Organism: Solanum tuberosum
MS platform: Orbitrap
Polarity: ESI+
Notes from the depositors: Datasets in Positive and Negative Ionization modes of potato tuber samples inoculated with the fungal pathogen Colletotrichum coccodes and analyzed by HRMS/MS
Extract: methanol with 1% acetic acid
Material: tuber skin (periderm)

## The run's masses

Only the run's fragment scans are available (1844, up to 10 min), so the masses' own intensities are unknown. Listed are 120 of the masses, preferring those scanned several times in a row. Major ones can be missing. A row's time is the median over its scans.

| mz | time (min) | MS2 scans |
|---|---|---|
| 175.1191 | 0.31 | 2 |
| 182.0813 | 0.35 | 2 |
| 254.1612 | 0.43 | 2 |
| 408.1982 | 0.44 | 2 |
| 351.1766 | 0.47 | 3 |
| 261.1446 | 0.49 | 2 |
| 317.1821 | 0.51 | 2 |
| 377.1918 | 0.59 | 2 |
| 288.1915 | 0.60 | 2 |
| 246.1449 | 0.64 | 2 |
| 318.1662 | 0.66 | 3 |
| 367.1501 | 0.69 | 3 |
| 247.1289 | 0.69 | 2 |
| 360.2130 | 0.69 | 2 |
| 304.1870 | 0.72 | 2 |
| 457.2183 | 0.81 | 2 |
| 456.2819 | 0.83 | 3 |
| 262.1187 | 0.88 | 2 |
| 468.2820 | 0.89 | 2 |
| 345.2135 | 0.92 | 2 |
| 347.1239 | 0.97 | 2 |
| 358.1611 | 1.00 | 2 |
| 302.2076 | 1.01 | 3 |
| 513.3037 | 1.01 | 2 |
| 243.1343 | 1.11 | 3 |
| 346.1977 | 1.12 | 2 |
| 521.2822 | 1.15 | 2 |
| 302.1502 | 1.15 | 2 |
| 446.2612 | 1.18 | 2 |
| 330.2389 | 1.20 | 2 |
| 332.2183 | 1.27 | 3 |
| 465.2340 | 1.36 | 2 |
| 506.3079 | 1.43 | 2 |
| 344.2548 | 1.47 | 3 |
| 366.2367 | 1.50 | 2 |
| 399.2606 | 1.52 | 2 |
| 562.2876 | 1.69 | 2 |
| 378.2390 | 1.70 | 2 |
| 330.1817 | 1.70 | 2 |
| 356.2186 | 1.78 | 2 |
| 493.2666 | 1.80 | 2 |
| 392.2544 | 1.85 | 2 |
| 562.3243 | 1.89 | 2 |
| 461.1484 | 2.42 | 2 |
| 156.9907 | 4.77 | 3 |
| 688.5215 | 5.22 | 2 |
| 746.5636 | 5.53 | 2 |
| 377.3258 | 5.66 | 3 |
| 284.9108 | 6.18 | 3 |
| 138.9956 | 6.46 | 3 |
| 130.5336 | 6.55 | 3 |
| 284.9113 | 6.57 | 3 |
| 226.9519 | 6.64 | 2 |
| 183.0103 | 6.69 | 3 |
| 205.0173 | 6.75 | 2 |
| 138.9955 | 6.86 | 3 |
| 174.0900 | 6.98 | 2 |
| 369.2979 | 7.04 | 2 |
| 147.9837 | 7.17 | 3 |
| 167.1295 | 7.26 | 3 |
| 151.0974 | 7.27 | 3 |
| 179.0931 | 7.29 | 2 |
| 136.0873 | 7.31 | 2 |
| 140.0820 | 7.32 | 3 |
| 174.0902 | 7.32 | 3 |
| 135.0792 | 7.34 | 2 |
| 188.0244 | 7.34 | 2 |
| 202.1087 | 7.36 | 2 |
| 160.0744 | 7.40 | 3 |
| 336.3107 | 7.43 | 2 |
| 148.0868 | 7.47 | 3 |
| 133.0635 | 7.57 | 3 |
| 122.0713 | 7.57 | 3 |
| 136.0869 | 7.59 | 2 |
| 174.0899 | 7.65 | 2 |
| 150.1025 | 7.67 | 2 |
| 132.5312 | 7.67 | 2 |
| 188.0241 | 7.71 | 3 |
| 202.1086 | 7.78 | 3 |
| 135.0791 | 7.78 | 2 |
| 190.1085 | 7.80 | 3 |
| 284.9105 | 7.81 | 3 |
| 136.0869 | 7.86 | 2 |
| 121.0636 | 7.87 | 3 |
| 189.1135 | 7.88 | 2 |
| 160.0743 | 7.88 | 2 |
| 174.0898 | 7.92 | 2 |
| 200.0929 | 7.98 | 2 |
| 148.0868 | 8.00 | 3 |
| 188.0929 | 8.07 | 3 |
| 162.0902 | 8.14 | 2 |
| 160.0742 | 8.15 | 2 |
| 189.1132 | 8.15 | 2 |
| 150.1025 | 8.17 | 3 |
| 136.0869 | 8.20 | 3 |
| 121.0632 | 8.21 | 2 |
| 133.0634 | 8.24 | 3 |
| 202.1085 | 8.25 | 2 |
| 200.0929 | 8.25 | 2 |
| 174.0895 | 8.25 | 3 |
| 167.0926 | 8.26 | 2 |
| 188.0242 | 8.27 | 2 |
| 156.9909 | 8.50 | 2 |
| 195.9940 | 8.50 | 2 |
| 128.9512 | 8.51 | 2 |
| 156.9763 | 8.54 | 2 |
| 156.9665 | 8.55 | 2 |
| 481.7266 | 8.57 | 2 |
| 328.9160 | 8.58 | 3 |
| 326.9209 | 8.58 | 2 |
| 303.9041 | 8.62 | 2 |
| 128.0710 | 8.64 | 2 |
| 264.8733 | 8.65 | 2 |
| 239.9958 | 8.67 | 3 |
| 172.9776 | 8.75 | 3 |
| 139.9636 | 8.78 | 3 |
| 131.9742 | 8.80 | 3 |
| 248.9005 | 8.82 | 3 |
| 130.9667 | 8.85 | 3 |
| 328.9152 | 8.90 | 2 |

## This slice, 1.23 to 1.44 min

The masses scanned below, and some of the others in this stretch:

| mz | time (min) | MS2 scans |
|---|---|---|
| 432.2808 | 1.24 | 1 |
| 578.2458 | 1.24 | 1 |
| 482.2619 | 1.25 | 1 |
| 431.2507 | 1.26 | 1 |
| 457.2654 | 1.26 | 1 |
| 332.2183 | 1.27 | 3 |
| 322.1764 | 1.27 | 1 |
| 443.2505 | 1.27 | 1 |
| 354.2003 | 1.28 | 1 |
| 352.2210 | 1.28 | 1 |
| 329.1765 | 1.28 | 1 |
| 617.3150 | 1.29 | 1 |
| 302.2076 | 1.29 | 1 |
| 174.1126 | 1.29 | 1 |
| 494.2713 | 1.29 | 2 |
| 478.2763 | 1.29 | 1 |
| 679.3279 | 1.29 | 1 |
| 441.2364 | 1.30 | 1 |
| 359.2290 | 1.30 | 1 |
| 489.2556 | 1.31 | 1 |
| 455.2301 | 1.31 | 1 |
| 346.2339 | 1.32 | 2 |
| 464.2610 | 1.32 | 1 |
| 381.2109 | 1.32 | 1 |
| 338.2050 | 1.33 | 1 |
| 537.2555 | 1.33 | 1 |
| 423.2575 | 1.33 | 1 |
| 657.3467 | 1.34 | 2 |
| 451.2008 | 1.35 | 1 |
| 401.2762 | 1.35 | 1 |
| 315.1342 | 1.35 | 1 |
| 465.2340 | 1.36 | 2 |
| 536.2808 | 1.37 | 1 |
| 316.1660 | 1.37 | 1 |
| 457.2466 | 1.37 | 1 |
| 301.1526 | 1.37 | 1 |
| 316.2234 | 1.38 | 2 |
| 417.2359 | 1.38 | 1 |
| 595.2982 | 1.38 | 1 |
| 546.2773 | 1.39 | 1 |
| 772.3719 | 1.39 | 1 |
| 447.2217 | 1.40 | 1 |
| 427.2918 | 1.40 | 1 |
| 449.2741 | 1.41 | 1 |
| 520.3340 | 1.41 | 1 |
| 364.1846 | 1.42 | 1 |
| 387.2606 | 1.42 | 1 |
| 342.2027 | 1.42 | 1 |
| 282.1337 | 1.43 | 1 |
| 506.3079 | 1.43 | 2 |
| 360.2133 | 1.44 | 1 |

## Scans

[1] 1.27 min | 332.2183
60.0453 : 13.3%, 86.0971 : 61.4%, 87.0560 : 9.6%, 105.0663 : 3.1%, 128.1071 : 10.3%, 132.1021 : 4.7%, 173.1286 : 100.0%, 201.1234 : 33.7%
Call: Likely formula C15H29N3O5 ([M+H]+, ion C15H30N3O5+). Class: Carboxylic acids and derivatives.
Chance of each structure for C15H29N3O5 [M+H]+: Ser-Ile-Ile, CCC(C)C(NC(=O)C(NC(=O)C(N)CO)C(C)CC)C(=O)O: 16%; Ser-Ile-Leu, CCC(C)C(NC(=O)C(N)CO)C(=O)NC(CC(C)C)C(=O)O: 10%; Ser-Leu-Leu, CC(C)CC(NC(=O)C(CC(C)C)NC(=O)C(N)CO)C(=O)O: 4%; Ser-Leu-Ile, CCC(C)C(NC(=O)C(CC(C)C)NC(=O)C(N)CO)C(=O)O: 4%; other: 66%
Peak formulas, by exact mass: 201.1234 C9H17N2O3+ (loss of C6H13NO2); 173.1286 C8H17N2O2+ (loss of C7H13NO3); 132.1021 C6H14NO2+; 128.1071 C7H14NO+; 87.0560 C3H7N2O+; 86.0971 C5H12N+; 60.0453 C2H6NO+

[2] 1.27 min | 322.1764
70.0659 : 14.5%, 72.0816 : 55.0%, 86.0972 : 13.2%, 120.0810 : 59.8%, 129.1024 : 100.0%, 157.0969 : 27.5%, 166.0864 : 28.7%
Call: [M+H]+ of C16H23N3O4; a weak lead is Val-Gly-Phe, CC(C)C(N)C(=O)NCC(=O)NC(Cc1ccccc1)C(=O)O or something close to it. Class: Polypeptides.
Peak formulas, by exact mass: 166.0864 C9H12NO2+ (loss of C7H12N2O2); 157.0969 C7H13N2O2+ (loss of C9H11NO2); 129.1024 C6H13N2O+ (loss of C10H11NO3); 120.0810 C8H10N+; 86.0972 C5H12N+; 72.0816 C4H10N+; 70.0659 C4H8N+

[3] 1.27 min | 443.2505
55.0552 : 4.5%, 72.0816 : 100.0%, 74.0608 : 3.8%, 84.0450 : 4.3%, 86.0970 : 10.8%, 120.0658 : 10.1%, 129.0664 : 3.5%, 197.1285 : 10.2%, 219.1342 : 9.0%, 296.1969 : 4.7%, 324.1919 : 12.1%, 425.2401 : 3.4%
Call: Likely formula C20H34N4O7 ([M+H]+, ion C20H35N4O7+).
Chance of each structure: CCC(C)C(NC(=O)C1CCC(=O)N1)C(=O)NC(C(=O)NC(C(=O)O)C(C)O)C(C)C as [M+H]+ (in silico): 17%; CCC(C)C(NC(=O)C(N)CCC(=O)O)C(=O)NC(C(=O)NC(C(=O)O)C(C)O)C(C)C as [M+H-H2O]+ (in silico): 3%; other: 80%
Peak formulas, by exact mass: 324.1919 C16H26N3O4+ (loss of C4H9NO3); 296.1969 C15H26N3O3+ (loss of C5H9NO4); 219.1342 C9H19N2O4+; 197.1285 C10H17N2O2+; 120.0658 C4H10NO3+; 86.0970 C5H12N+; 84.0450 C4H6NO+; 72.0816 C4H10N+; 55.0552 C4H7+

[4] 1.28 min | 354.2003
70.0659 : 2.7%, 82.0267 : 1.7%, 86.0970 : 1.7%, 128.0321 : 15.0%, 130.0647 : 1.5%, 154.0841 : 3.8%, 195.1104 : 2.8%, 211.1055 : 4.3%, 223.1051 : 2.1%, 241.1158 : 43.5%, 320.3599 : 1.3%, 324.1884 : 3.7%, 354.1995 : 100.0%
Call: Appears at about the same time as scan 1, and the two masses fit one molecule, C15H29N3O5, as [M+H]+ there and [M+Na]+ here. So this ion is probably C15H29N3NaO5+.
Chance of each structure for C15H29N3O5 [M+Na]+: Ile-Ser-Ile, CCC(C)C(N)C(=O)NC(CO)C(=O)NC(C(=O)O)C(C)CC: 12%; other: 88%
Peak formulas, by exact mass: 354.1995 C15H29N3NaO5+ (precursor); 241.1158 C9H18N2NaO4+ (loss of C6H11NO); 223.1051 C9H16N2NaO3+ (loss of C6H13NO2); 211.1055 C8H16N2NaO3+ (loss of C7H13NO2); 195.1104 C8H16N2NaO2+ (loss of C7H13NO3); 154.0841 C6H13NNaO2+; 128.0321 C3H7NNaO3+; 70.0659 C4H8N+

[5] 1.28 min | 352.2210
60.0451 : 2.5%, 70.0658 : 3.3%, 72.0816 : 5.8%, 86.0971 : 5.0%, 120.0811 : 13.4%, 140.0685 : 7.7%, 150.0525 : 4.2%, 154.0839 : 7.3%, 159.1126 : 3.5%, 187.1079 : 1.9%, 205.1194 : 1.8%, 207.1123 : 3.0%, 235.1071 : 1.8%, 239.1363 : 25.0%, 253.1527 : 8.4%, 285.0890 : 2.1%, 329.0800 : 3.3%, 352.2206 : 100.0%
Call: Likely formula C16H31N3O4 ([M+Na]+, ion C16H31N3NaO4+).
Peak formulas, by exact mass: 352.2206 C16H31N3NaO4+ (precursor); 253.1527 C11H22N2NaO3+ (loss of C5H9NO); 239.1363 C10H20N2NaO3+ (loss of C6H11NO); 187.1079 C8H15N2O3+ (loss of C8H16NNaO); 159.1126 C7H15N2O2+ (loss of C9H16NNaO2); 154.0839 C6H13NNaO2+ (loss of C10H18N2O2); 150.0525 C6H9NNaO2+; 140.0685 C5H11NNaO2+; 120.0811 C8H10N+; 86.0971 C5H12N+; 72.0816 C4H10N+; 70.0658 C4H8N+; 60.0451 C2H6NO+

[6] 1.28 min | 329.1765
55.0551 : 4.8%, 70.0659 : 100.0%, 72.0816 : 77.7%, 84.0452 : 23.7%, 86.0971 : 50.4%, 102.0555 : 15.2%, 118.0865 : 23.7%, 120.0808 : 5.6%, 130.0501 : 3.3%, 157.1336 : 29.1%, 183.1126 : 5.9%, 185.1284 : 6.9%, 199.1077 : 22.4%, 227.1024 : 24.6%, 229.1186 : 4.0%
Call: Fragments with one fitting formula: 120.0808 C8H10N+, 118.0865 C5H12NO2+, 102.0555 C4H8NO2+, 86.0971 C5H12N+, 84.0452 C4H6NO+, 72.0816 C4H10N+. Often a marker: 86.0971 (leucine or isoleucine immonium), 84.0452 (glutamate or glutamine fragment); isomers are possible. No confident formula. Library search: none.

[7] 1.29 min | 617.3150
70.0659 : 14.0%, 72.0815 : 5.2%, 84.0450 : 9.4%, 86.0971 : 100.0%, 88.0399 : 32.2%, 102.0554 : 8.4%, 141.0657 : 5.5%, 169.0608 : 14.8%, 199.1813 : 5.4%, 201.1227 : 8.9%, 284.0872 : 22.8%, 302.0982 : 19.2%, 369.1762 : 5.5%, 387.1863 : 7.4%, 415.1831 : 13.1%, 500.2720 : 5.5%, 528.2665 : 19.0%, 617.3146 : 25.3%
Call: Ion formula probably C26H45N6O11+. The call may need more than this one scan.
Peak formulas, by exact mass: 617.3146 C26H45N6O11+ (precursor); 528.2665 C23H38N5O9+ (loss of C3H7NO2); 500.2720 C22H38N5O8+ (loss of C4H7NO3); 415.1831 C17H27N4O8+; 387.1863 C15H31O11+; 284.0872 C11H14N3O6+; 199.1813 C11H23N2O+; 169.0608 C7H9N2O3+; 141.0657 C6H9N2O2+; 102.0554 C4H8NO2+; 88.0399 C3H6NO2+; 86.0971 C5H12N+; 84.0450 C4H6NO+; 72.0815 C4H10N+; 70.0659 C4H8N+

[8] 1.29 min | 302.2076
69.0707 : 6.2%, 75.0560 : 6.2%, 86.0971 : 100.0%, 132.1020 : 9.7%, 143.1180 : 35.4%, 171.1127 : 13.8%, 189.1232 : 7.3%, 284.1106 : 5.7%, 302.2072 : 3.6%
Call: Likely formula C14H27N3O4 ([M+H]+, ion C14H28N3O4+).
Chance of each structure for C14H27N3O4 [M+H]+: Gly-Ile-Ile, CCC(C)C(NC(=O)C(NC(=O)CN)C(C)CC)C(=O)O: 17%; Gly-Leu-Ile, CCC(C)C(NC(=O)C(CC(C)C)NC(=O)CN)C(=O)O: 5%; Gly-Ile-Leu, CCC(C)C(NC(=O)CN)C(=O)NC(CC(C)C)C(=O)O: 4%; other: 74%
Peak formulas, by exact mass: 302.2072 C14H28N3O4+ (precursor); 189.1232 C8H17N2O3+ (loss of C6H11NO); 171.1127 C8H15N2O2+ (loss of C6H13NO2); 143.1180 C7H15N2O+ (loss of C7H13NO3); 132.1020 C6H14NO2+ (loss of C8H14N2O2); 86.0971 C5H12N+; 75.0560 C2H7N2O+; 69.0707 C5H9+

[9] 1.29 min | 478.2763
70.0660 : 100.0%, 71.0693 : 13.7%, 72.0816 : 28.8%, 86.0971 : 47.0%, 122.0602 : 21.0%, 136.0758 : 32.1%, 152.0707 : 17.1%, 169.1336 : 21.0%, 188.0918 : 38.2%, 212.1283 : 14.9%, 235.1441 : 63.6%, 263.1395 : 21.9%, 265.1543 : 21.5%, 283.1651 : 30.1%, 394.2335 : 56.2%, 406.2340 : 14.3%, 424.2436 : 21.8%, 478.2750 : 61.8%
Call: Precursor loses 3 H2O to 424.2436. Fragments with one fitting formula: 169.1336 C9H17N2O+, 152.0707 C8H10NO2+, 136.0758 C8H10NO+, 122.0602 C7H8NO+, 86.0971 C5H12N+. Often a marker: 136.0758 (tyrosine immonium), 86.0971 (leucine or isoleucine immonium); isomers are possible. No confident formula. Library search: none.

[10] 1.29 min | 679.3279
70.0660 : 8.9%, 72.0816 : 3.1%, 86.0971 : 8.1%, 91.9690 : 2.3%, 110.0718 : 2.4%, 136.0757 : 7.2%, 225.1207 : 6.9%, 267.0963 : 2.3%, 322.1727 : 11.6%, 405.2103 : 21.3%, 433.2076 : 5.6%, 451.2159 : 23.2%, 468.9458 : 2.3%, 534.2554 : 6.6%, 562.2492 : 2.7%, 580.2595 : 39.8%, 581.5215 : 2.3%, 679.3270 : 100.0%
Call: [M+Na]+ of C29H48N6O11; a weak lead is CC(C)CC(NC(=O)C(C)N)C(=O)N1CCCC1C(=O)NC(CCC(=O)O)C(=O)NC(CCC(=O)O)C(=O)NC(C(=O)O)C(C)C or something close to it. Class: Polypeptides. This ion alone may not settle the call.
Peak formulas, by exact mass: 679.3270 C29H48N6NaO11+ (precursor); 580.2595 C24H39N5NaO10+ (loss of C5H9NO); 562.2492 C24H37N5NaO9+ (loss of C5H11NO2); 322.1727 C11H24N5O6+; 136.0757 C8H10NO+; 110.0718 C5H8N3+; 86.0971 C5H12N+; 72.0816 C4H10N+; 70.0660 C4H8N+

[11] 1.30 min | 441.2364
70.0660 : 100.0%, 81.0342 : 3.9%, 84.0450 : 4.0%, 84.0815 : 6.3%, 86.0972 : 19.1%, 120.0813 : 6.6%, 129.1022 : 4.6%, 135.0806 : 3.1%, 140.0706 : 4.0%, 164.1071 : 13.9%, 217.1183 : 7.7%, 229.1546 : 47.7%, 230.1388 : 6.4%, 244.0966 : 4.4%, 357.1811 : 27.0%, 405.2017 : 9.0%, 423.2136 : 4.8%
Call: Fragments with one fitting formula: 164.1071 C10H14NO+, 120.0813 C8H10N+, 86.0972 C5H12N+, 84.0815 C5H10N+. Often a marker: 86.0972 (leucine or isoleucine immonium); isomers are possible. No confident formula. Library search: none.

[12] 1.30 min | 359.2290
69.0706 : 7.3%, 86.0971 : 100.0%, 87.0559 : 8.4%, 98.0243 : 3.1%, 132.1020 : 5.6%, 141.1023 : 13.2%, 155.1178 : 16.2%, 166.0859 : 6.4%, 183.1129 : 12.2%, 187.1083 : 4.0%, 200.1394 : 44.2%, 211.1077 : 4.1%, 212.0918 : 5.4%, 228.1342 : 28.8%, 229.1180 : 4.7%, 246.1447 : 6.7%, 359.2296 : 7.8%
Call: [M+H]+ of C16H30N4O5; a weak lead is Leu-Asn-Ile, CCC(C)C(NC(=O)C(CC(N)=O)NC(=O)C(N)CC(C)C)C(=O)O or something close to it.
Chance of each structure for C16H30N4O5 [M+H]+: Leu-Asn-Ile, CCC(C)C(NC(=O)C(CC(N)=O)NC(=O)C(N)CC(C)C)C(=O)O: 17%; Ile-Asn-Ile, CCC(C)C(N)C(=O)NC(CC(N)=O)C(=O)NC(C(=O)O)C(C)CC: 12%; Ile-Asn-Leu, CCC(C)C(N)C(=O)NC(CC(N)=O)C(=O)NC(CC(C)C)C(=O)O: 7%; Leu-Asn-Leu, CC(C)CC(N)C(=O)NC(CC(N)=O)C(=O)NC(CC(C)C)C(=O)O: 6%; other: 58%
Peak formulas, by exact mass: 359.2296 C16H31N4O5+ (precursor); 246.1447 C10H20N3O4+ (loss of C6H11NO); 229.1180 C10H17N2O4+ (loss of C6H14N2O); 228.1342 C10H18N3O3+ (loss of C6H13NO2); 212.0918 C10H14NO4+ (loss of C6H17N3O); 211.1077 C10H15N2O3+ (loss of C6H16N2O2); 200.1394 C9H18N3O2+ (loss of C7H13NO3); 183.1129 C9H15N2O2+ (loss of C7H16N2O3); 166.0859 C9H12NO2+ (loss of C7H19N3O3); 155.1178 C8H15N2O+; 141.1023 C7H13N2O+; 132.1020 C6H14NO2+; 87.0559 C3H7N2O+; 86.0971 C5H12N+; 69.0706 C5H9+

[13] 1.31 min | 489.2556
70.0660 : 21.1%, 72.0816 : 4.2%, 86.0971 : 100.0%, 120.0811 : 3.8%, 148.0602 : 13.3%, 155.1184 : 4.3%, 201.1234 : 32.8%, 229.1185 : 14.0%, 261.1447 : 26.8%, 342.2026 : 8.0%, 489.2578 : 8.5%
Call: Likely formula C21H36N4O9 ([M+H]+, ion C21H37N4O9+). Class: Polypeptides.
Peak formulas, by exact mass: 489.2578 C21H37N4O9+ (precursor); 342.2026 C16H28N3O5+ (loss of C5H9NO4); 261.1447 C11H21N2O5+; 229.1185 C10H17N2O4+; 201.1234 C9H17N2O3+; 155.1184 C8H15N2O+; 148.0602 C5H10NO4+; 86.0971 C5H12N+; 72.0816 C4H10N+; 70.0660 C4H8N+

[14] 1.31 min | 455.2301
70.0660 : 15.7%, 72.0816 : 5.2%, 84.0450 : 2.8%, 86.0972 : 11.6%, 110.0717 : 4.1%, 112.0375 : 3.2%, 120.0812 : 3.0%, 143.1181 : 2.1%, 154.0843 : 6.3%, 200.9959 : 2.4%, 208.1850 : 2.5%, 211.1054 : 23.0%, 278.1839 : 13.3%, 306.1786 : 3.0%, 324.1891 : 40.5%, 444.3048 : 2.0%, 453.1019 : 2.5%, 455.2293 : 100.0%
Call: Fragments with one fitting formula: 143.1181 C7H15N2O+, 120.0812 C8H10N+, 110.0717 C5H8N3+, 86.0972 C5H12N+, 84.0450 C4H6NO+, 72.0816 C4H10N+. Often a marker: 86.0972 (leucine or isoleucine immonium); isomers are possible. No confident formula. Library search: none.

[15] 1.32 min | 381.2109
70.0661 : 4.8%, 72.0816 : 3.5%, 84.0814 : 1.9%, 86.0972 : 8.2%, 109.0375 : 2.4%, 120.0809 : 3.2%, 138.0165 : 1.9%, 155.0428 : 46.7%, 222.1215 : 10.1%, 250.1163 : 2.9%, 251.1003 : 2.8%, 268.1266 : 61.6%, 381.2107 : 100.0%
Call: Appears at about the same time as scan 12, and the two masses fit one molecule, C16H30N4O5, as [M+H]+ there and [M+Na]+ here. That would make the ion C16H30N4NaO5+.
Peak formulas, by exact mass: 381.2107 C16H30N4NaO5+ (precursor); 268.1266 C10H19N3NaO4+ (loss of C6H11NO); 251.1003 C10H16N2NaO4+ (loss of C6H14N2O); 250.1163 C10H17N3NaO3+ (loss of C6H13NO2); 222.1215 C9H17N3NaO2+ (loss of C7H13NO3); 155.0428 C4H8N2NaO3+; 120.0809 C8H10N+; 86.0972 C5H12N+; 72.0816 C4H10N+; 70.0661 C4H8N+

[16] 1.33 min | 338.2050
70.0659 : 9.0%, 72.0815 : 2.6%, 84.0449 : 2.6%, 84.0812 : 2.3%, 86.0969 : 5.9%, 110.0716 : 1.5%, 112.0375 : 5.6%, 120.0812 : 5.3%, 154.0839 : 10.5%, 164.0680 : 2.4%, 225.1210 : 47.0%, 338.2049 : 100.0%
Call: Likely formula C15H29N3O4 ([M+Na]+, ion C15H29N3NaO4+).
Peak formulas, by exact mass: 338.2049 C15H29N3NaO4+ (precursor); 225.1210 C9H18N2NaO3+ (loss of C6H11NO); 164.0680 C7H11NNaO2+ (loss of C8H18N2O2); 154.0839 C6H13NNaO2+ (loss of C9H16N2O2); 120.0812 C8H10N+; 112.0375 C3H7NNaO2+; 86.0969 C5H12N+; 84.0812 C5H10N+; 84.0449 C4H6NO+; 72.0815 C4H10N+; 70.0659 C4H8N+

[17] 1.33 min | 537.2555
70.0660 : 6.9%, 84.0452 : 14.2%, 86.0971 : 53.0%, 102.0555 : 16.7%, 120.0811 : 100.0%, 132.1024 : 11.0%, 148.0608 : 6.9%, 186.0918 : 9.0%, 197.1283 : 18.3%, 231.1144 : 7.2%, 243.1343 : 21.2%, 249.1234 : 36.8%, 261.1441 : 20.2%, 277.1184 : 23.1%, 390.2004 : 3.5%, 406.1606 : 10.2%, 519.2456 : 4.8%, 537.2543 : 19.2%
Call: Likely formula C25H36N4O9 ([M+H]+, ion C25H37N4O9+). Class: Polypeptides.
Chance of each structure for C25H36N4O9 [M+H]+: CCC(C)C(NC(=O)C(CCC(=O)O)NC(=O)C(CCC(=O)O)NC(=O)C(N)Cc1ccccc1)C(=O)O: 11%; CC(C)CC(NC(=O)C(CCC(=O)O)NC(=O)C(Cc1ccccc1)NC(=O)C(N)CCC(=O)O)C(=O)O (in silico): 5%; CCC(C)C(NC(=O)C(CCC(=O)O)NC(=O)C(Cc1ccccc1)NC(=O)C(N)CCC(=O)O)C(=O)O (in silico): 3%; CC(C)CC(NC(=O)C(CCC(=O)O)NC(=O)C(CCC(=O)O)NC(=O)C(N)Cc1ccccc1)C(=O)O (in silico): 3%; other: 78%
Peak formulas, by exact mass: 537.2543 C25H37N4O9+ (precursor); 519.2456 C25H35N4O8+ (loss of H2O); 406.1606 C19H24N3O7+ (loss of C6H13NO2); 277.1184 C14H17N2O4+; 261.1441 C11H21N2O5+; 249.1234 C13H17N2O3+; 243.1343 C11H19N2O4+; 197.1283 C10H17N2O2+; 186.0918 C12H12NO+; 148.0608 C5H10NO4+; 132.1024 C6H14NO2+; 120.0811 C8H10N+; 102.0555 C4H8NO2+; 86.0971 C5H12N+; 84.0452 C4H6NO+; 70.0660 C4H8N+

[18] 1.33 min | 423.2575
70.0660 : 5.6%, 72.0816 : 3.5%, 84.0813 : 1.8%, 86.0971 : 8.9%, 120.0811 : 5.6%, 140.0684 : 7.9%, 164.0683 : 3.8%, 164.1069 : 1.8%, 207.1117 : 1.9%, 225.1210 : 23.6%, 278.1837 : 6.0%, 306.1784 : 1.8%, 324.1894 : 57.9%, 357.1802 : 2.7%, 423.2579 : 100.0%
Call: Likely formula C19H36N4O5 ([M+Na]+, ion C19H36N4NaO5+).
Peak formulas, by exact mass: 423.2579 C19H36N4NaO5+ (precursor); 324.1894 C14H27N3NaO4+ (loss of C5H9NO); 278.1837 C13H25N3NaO2+ (loss of C6H11NO3); 225.1210 C9H18N2NaO3+ (loss of C10H18N2O2); 164.0683 C7H11NNaO2+; 140.0684 C5H11NNaO2+; 120.0811 C8H10N+; 86.0971 C5H12N+; 72.0816 C4H10N+; 70.0660 C4H8N+

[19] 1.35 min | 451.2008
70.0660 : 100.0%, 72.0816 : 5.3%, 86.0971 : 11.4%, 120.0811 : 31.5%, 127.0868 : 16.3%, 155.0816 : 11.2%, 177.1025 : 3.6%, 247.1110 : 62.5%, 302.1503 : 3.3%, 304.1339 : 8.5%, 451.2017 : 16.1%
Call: Likely formula C21H30N4O5S ([M+H]+, ion C21H31N4O5S+). Class: Polypeptides.
Chance of each structure for C21H30N4O5S [M+H]+: CSCCC(NC(=O)C1CCCN1C(=O)CNC(=O)C(N)Cc1ccccc1)C(=O)O (in silico): 20%; other: 80%
Peak formulas, by exact mass: 451.2017 C21H31N4O5S+ (precursor); 247.1110 C10H19N2O3S+; 155.0816 C7H11N2O2+; 127.0868 C6H11N2O+; 120.0811 C8H10N+; 86.0971 C5H12N+; 72.0816 C4H10N+; 70.0660 C4H8N+

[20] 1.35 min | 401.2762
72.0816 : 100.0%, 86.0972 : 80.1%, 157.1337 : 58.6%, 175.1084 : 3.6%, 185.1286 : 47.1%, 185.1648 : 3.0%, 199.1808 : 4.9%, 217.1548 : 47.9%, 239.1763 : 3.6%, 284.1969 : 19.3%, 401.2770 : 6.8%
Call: Appears at about the same time as scan 18, and the two masses fit one molecule, C19H36N4O5, as [M+Na]+ there and [M+H]+ here. That would make the ion C19H37N4O5+.
Chance of each structure for C19H36N4O5 [M+H]+: CCC(C)C(NC(=O)C(C)N)C(=O)NC(C(=O)NC(C(=O)O)C(C)C)C(C)C: 29%; CC(C)CC(NC(=O)C(C)N)C(=O)NC(C(=O)NC(C(=O)O)C(C)C)C(C)C (in silico): 3%; other: 68%
Peak formulas, by exact mass: 401.2770 C19H37N4O5+ (precursor); 284.1969 C14H26N3O3+ (loss of C5H11NO2); 217.1548 C10H21N2O3+ (loss of C9H16N2O2); 199.1808 C11H23N2O+; 185.1286 C9H17N2O2+; 157.1337 C8H17N2O+; 86.0972 C5H12N+; 72.0816 C4H10N+

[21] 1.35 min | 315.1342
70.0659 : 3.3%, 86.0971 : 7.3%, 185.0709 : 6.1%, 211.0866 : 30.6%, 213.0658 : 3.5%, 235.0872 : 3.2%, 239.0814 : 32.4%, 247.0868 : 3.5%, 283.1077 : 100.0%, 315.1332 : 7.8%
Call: Likely formula C17H18N2O4 ([M+H]+, ion C17H19N2O4+).
Chance of each structure for C17H18N2O4 [M+H]+: COC(CC(=O)c1nccc2c1[nH]c1ccccc12)C(O)CO (in silico): 18%; other: 82%
Peak formulas, by exact mass: 315.1332 C17H19N2O4+ (precursor); 283.1077 C16H15N2O3+ (loss of CH4O); 239.0814 C14H11N2O2+ (loss of C3H8O2); 211.0866 C13H11N2O+ (loss of C4H8O3); 185.0709 C11H9N2O+ (loss of C6H10O3); 86.0971 C5H12N+

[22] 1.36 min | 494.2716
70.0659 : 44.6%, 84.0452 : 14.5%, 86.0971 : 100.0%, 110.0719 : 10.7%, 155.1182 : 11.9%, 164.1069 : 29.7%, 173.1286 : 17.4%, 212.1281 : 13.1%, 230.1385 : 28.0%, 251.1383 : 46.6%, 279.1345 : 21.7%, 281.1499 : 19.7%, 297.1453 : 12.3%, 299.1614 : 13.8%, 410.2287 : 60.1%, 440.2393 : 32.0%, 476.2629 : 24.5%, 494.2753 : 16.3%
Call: Precursor loses H2O to 476.2629, 3 H2O to 440.2393. Fragments with one fitting formula: 173.1286 C8H17N2O2+, 155.1182 C8H15N2O+, 86.0971 C5H12N+, 84.0452 C4H6NO+, 70.0659 C4H8N+. Often a marker: 86.0971 (leucine or isoleucine immonium), 70.0659 (proline immonium); isomers are possible. No confident formula. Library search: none.

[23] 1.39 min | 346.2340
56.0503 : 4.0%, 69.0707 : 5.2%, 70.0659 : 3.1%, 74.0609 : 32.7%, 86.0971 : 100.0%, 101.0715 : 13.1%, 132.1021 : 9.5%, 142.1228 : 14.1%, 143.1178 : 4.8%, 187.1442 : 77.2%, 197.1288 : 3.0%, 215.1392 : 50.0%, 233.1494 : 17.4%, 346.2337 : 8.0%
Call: Likely formula C16H31N3O5 ([M+H]+, ion C16H32N3O5+). Class: Polypeptides.
Chance of each structure for C16H31N3O5 [M+H]+: Thr-Ile-Ile, CCC(C)C(NC(=O)C(NC(=O)C(N)C(C)O)C(C)CC)C(=O)O: 13%; Thr-Ile-Leu, CCC(C)C(NC(=O)C(N)C(C)O)C(=O)NC(CC(C)C)C(=O)O: 7%; Thr-Leu-Ile, CCC(C)C(NC(=O)C(CC(C)C)NC(=O)C(N)C(C)O)C(=O)O: 5%; other: 75%
Peak formulas, by exact mass: 346.2337 C16H32N3O5+ (precursor); 233.1494 C10H21N2O4+ (loss of C6H11NO); 215.1392 C10H19N2O3+ (loss of C6H13NO2); 187.1442 C9H19N2O2+ (loss of C7H13NO3); 143.1178 C7H15N2O+; 142.1228 C8H16NO+; 132.1021 C6H14NO2+; 101.0715 C4H9N2O+; 86.0971 C5H12N+; 74.0609 C3H8NO+; 69.0707 C5H9+

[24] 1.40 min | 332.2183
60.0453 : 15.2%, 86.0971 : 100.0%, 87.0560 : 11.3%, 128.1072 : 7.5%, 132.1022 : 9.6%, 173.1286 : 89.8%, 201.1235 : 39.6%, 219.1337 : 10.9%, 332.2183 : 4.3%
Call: Likely formula C15H29N3O5 ([M+H]+, ion C15H30N3O5+).
Chance of each structure for C15H29N3O5 [M+H]+: Ser-Ile-Ile, CCC(C)C(NC(=O)C(NC(=O)C(N)CO)C(C)CC)C(=O)O: 16%; Ser-Ile-Leu, CCC(C)C(NC(=O)C(N)CO)C(=O)NC(CC(C)C)C(=O)O: 10%; Ser-Leu-Leu, CC(C)CC(NC(=O)C(CC(C)C)NC(=O)C(N)CO)C(=O)O: 4%; Ser-Leu-Ile, CCC(C)C(NC(=O)C(CC(C)C)NC(=O)C(N)CO)C(=O)O: 4%; other: 66%
Peak formulas, by exact mass: 332.2183 C15H30N3O5+ (precursor); 219.1337 C9H19N2O4+ (loss of C6H11NO); 201.1235 C9H17N2O3+ (loss of C6H13NO2); 173.1286 C8H17N2O2+ (loss of C7H13NO3); 132.1022 C6H14NO2+; 128.1072 C7H14NO+; 87.0560 C3H7N2O+; 86.0971 C5H12N+; 60.0453 C2H6NO+

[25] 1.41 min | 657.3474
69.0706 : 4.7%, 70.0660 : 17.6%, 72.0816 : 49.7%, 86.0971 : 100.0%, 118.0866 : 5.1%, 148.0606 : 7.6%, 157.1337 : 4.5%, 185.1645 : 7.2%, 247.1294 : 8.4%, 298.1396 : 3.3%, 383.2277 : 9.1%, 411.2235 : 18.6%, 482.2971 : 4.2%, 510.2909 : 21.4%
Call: Elutes with scan 10, and the two masses fit one molecule, C29H48N6O11, as [M+Na]+ there and [M+H]+ here. So this ion is probably C29H49N6O11+.
Peak formulas, by exact mass: 510.2909 C23H44NO11+ (loss of C6H5N5); 383.2277 C17H35O9+; 247.1294 C10H19N2O5+; 185.1645 C10H21N2O+; 157.1337 C8H17N2O+; 148.0606 C5H10NO4+; 118.0866 C5H12NO2+; 86.0971 C5H12N+; 72.0816 C4H10N+; 70.0660 C4H8N+; 69.0706 C5H9+

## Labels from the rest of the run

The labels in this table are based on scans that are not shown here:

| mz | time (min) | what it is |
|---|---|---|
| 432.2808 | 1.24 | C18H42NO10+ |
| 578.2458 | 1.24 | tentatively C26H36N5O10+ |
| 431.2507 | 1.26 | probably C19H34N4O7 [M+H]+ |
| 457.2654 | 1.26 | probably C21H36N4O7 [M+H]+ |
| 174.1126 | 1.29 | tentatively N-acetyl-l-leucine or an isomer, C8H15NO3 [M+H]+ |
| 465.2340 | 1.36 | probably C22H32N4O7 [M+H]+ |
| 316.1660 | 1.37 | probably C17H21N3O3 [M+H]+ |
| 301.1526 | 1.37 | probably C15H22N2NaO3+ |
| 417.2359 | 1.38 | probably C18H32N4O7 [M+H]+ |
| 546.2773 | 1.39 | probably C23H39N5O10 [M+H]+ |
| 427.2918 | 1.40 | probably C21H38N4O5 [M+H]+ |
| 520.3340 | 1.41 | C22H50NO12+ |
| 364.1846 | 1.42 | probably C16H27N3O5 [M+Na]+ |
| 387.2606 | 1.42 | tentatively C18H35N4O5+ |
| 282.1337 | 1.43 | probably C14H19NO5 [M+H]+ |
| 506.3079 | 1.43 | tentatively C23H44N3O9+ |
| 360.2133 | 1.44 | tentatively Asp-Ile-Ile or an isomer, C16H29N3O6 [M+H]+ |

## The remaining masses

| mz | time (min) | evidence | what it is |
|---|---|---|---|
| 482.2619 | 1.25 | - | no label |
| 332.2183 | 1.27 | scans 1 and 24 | probably C15H29N3O5 [M+H]+ |
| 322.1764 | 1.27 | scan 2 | tentatively Val-Gly-Phe or an isomer, C16H23N3O4 [M+H]+ |
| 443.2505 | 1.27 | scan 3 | probably C20H34N4O7 [M+H]+ |
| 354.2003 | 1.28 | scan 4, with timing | probably [M+Na]+ of the molecule that gives 332.2183 (C15H29N3O5) |
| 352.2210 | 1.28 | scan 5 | probably C16H31N3O4 [M+Na]+ |
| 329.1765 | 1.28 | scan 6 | no label |
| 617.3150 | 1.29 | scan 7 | tentatively C26H45N6O11+ |
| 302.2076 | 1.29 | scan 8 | probably C14H27N3O4 [M+H]+ |
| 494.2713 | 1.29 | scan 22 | no label |
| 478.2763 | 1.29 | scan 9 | no label |
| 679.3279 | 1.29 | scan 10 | tentatively CC(C)CC(NC(=O)C(C)N)C(=O)N1CCCC1C(=O)NC(CCC(=O)O)C(=O)NC(CCC(=O)O)C(=O)NC(C(=O)O)C(C)C or an isomer, C29H48N6O11 [M+Na]+ |
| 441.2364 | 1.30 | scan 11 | no label |
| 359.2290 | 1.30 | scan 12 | tentatively Leu-Asn-Ile or an isomer, C16H30N4O5 [M+H]+ |
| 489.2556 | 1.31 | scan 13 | probably C21H36N4O9 [M+H]+ |
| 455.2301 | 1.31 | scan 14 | no label |
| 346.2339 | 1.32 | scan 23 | probably C16H31N3O5 [M+H]+ |
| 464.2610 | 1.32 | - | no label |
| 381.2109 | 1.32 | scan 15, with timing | probably [M+Na]+ of the molecule that gives 359.2290 (tentatively Leu-Asn-Ile or an isomer) |
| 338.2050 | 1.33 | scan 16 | probably C15H29N3O4 [M+Na]+ |
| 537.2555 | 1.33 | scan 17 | probably C25H36N4O9 [M+H]+ |
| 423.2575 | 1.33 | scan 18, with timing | probably [M+Na]+ of the molecule that gives 401.2762 (C19H36N4O5) |
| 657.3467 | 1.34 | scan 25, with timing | probably [M+H]+ of the molecule that gives 679.3279 (C29H48N6O11) |
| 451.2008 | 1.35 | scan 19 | probably C21H30N4O5S [M+H]+ |
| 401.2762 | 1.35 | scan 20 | probably C19H36N4O5 [M+H]+ |
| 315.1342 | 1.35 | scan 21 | probably C17H18N2O4 [M+H]+ |
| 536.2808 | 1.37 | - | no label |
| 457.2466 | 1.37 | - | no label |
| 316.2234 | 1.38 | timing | probably [M+H]+ of the molecule that gives 338.2050 (C15H29N3O4) |
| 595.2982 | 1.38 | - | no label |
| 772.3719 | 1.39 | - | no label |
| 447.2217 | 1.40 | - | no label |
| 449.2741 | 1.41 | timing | probably [M+Na]+ of the molecule that gives 427.2918 (C21H38N4O5) |
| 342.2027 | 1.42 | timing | probably [M+H]+ of the molecule that gives 364.1846 (C16H27N3O5) |

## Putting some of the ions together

- At 1.27 min, 2 masses probably come from one molecule, C15H29N3O5: 332.2183 [M+H]+ and 354.2003 [M+Na]+.
- At 1.29 min, 2 masses probably come from one molecule, tentatively CC(C)CC(NC(=O)C(C)N)C(=O)N1CCCC1C(=O)NC(CCC(=O)O)C(=O)NC(CCC(=O)O)C(=O)NC(C(=O)O)C(C)C or an isomer (C29H48N6O11): 679.3279 [M+Na]+ and 657.3467 [M+H]+.
- At 1.30 min, 2 masses probably come from one molecule, tentatively Leu-Asn-Ile or an isomer (C16H30N4O5): 359.2290 [M+H]+ and 381.2109 [M+Na]+.
- At 1.33 min, 2 masses probably come from one molecule, C15H29N3O4: 338.2050 [M+Na]+ and 316.2234 [M+H]+.
- At 1.35 min, 2 masses probably come from one molecule, C19H36N4O5: 401.2762 [M+H]+ and 423.2575 [M+Na]+.
- At 1.40 min, 2 masses probably come from one molecule, C21H38N4O5: 427.2918 [M+H]+ and 449.2741 [M+Na]+.
- At 1.42 min, 2 masses probably come from one molecule, C16H27N3O5: 364.1846 [M+Na]+ and 342.2027 [M+H]+.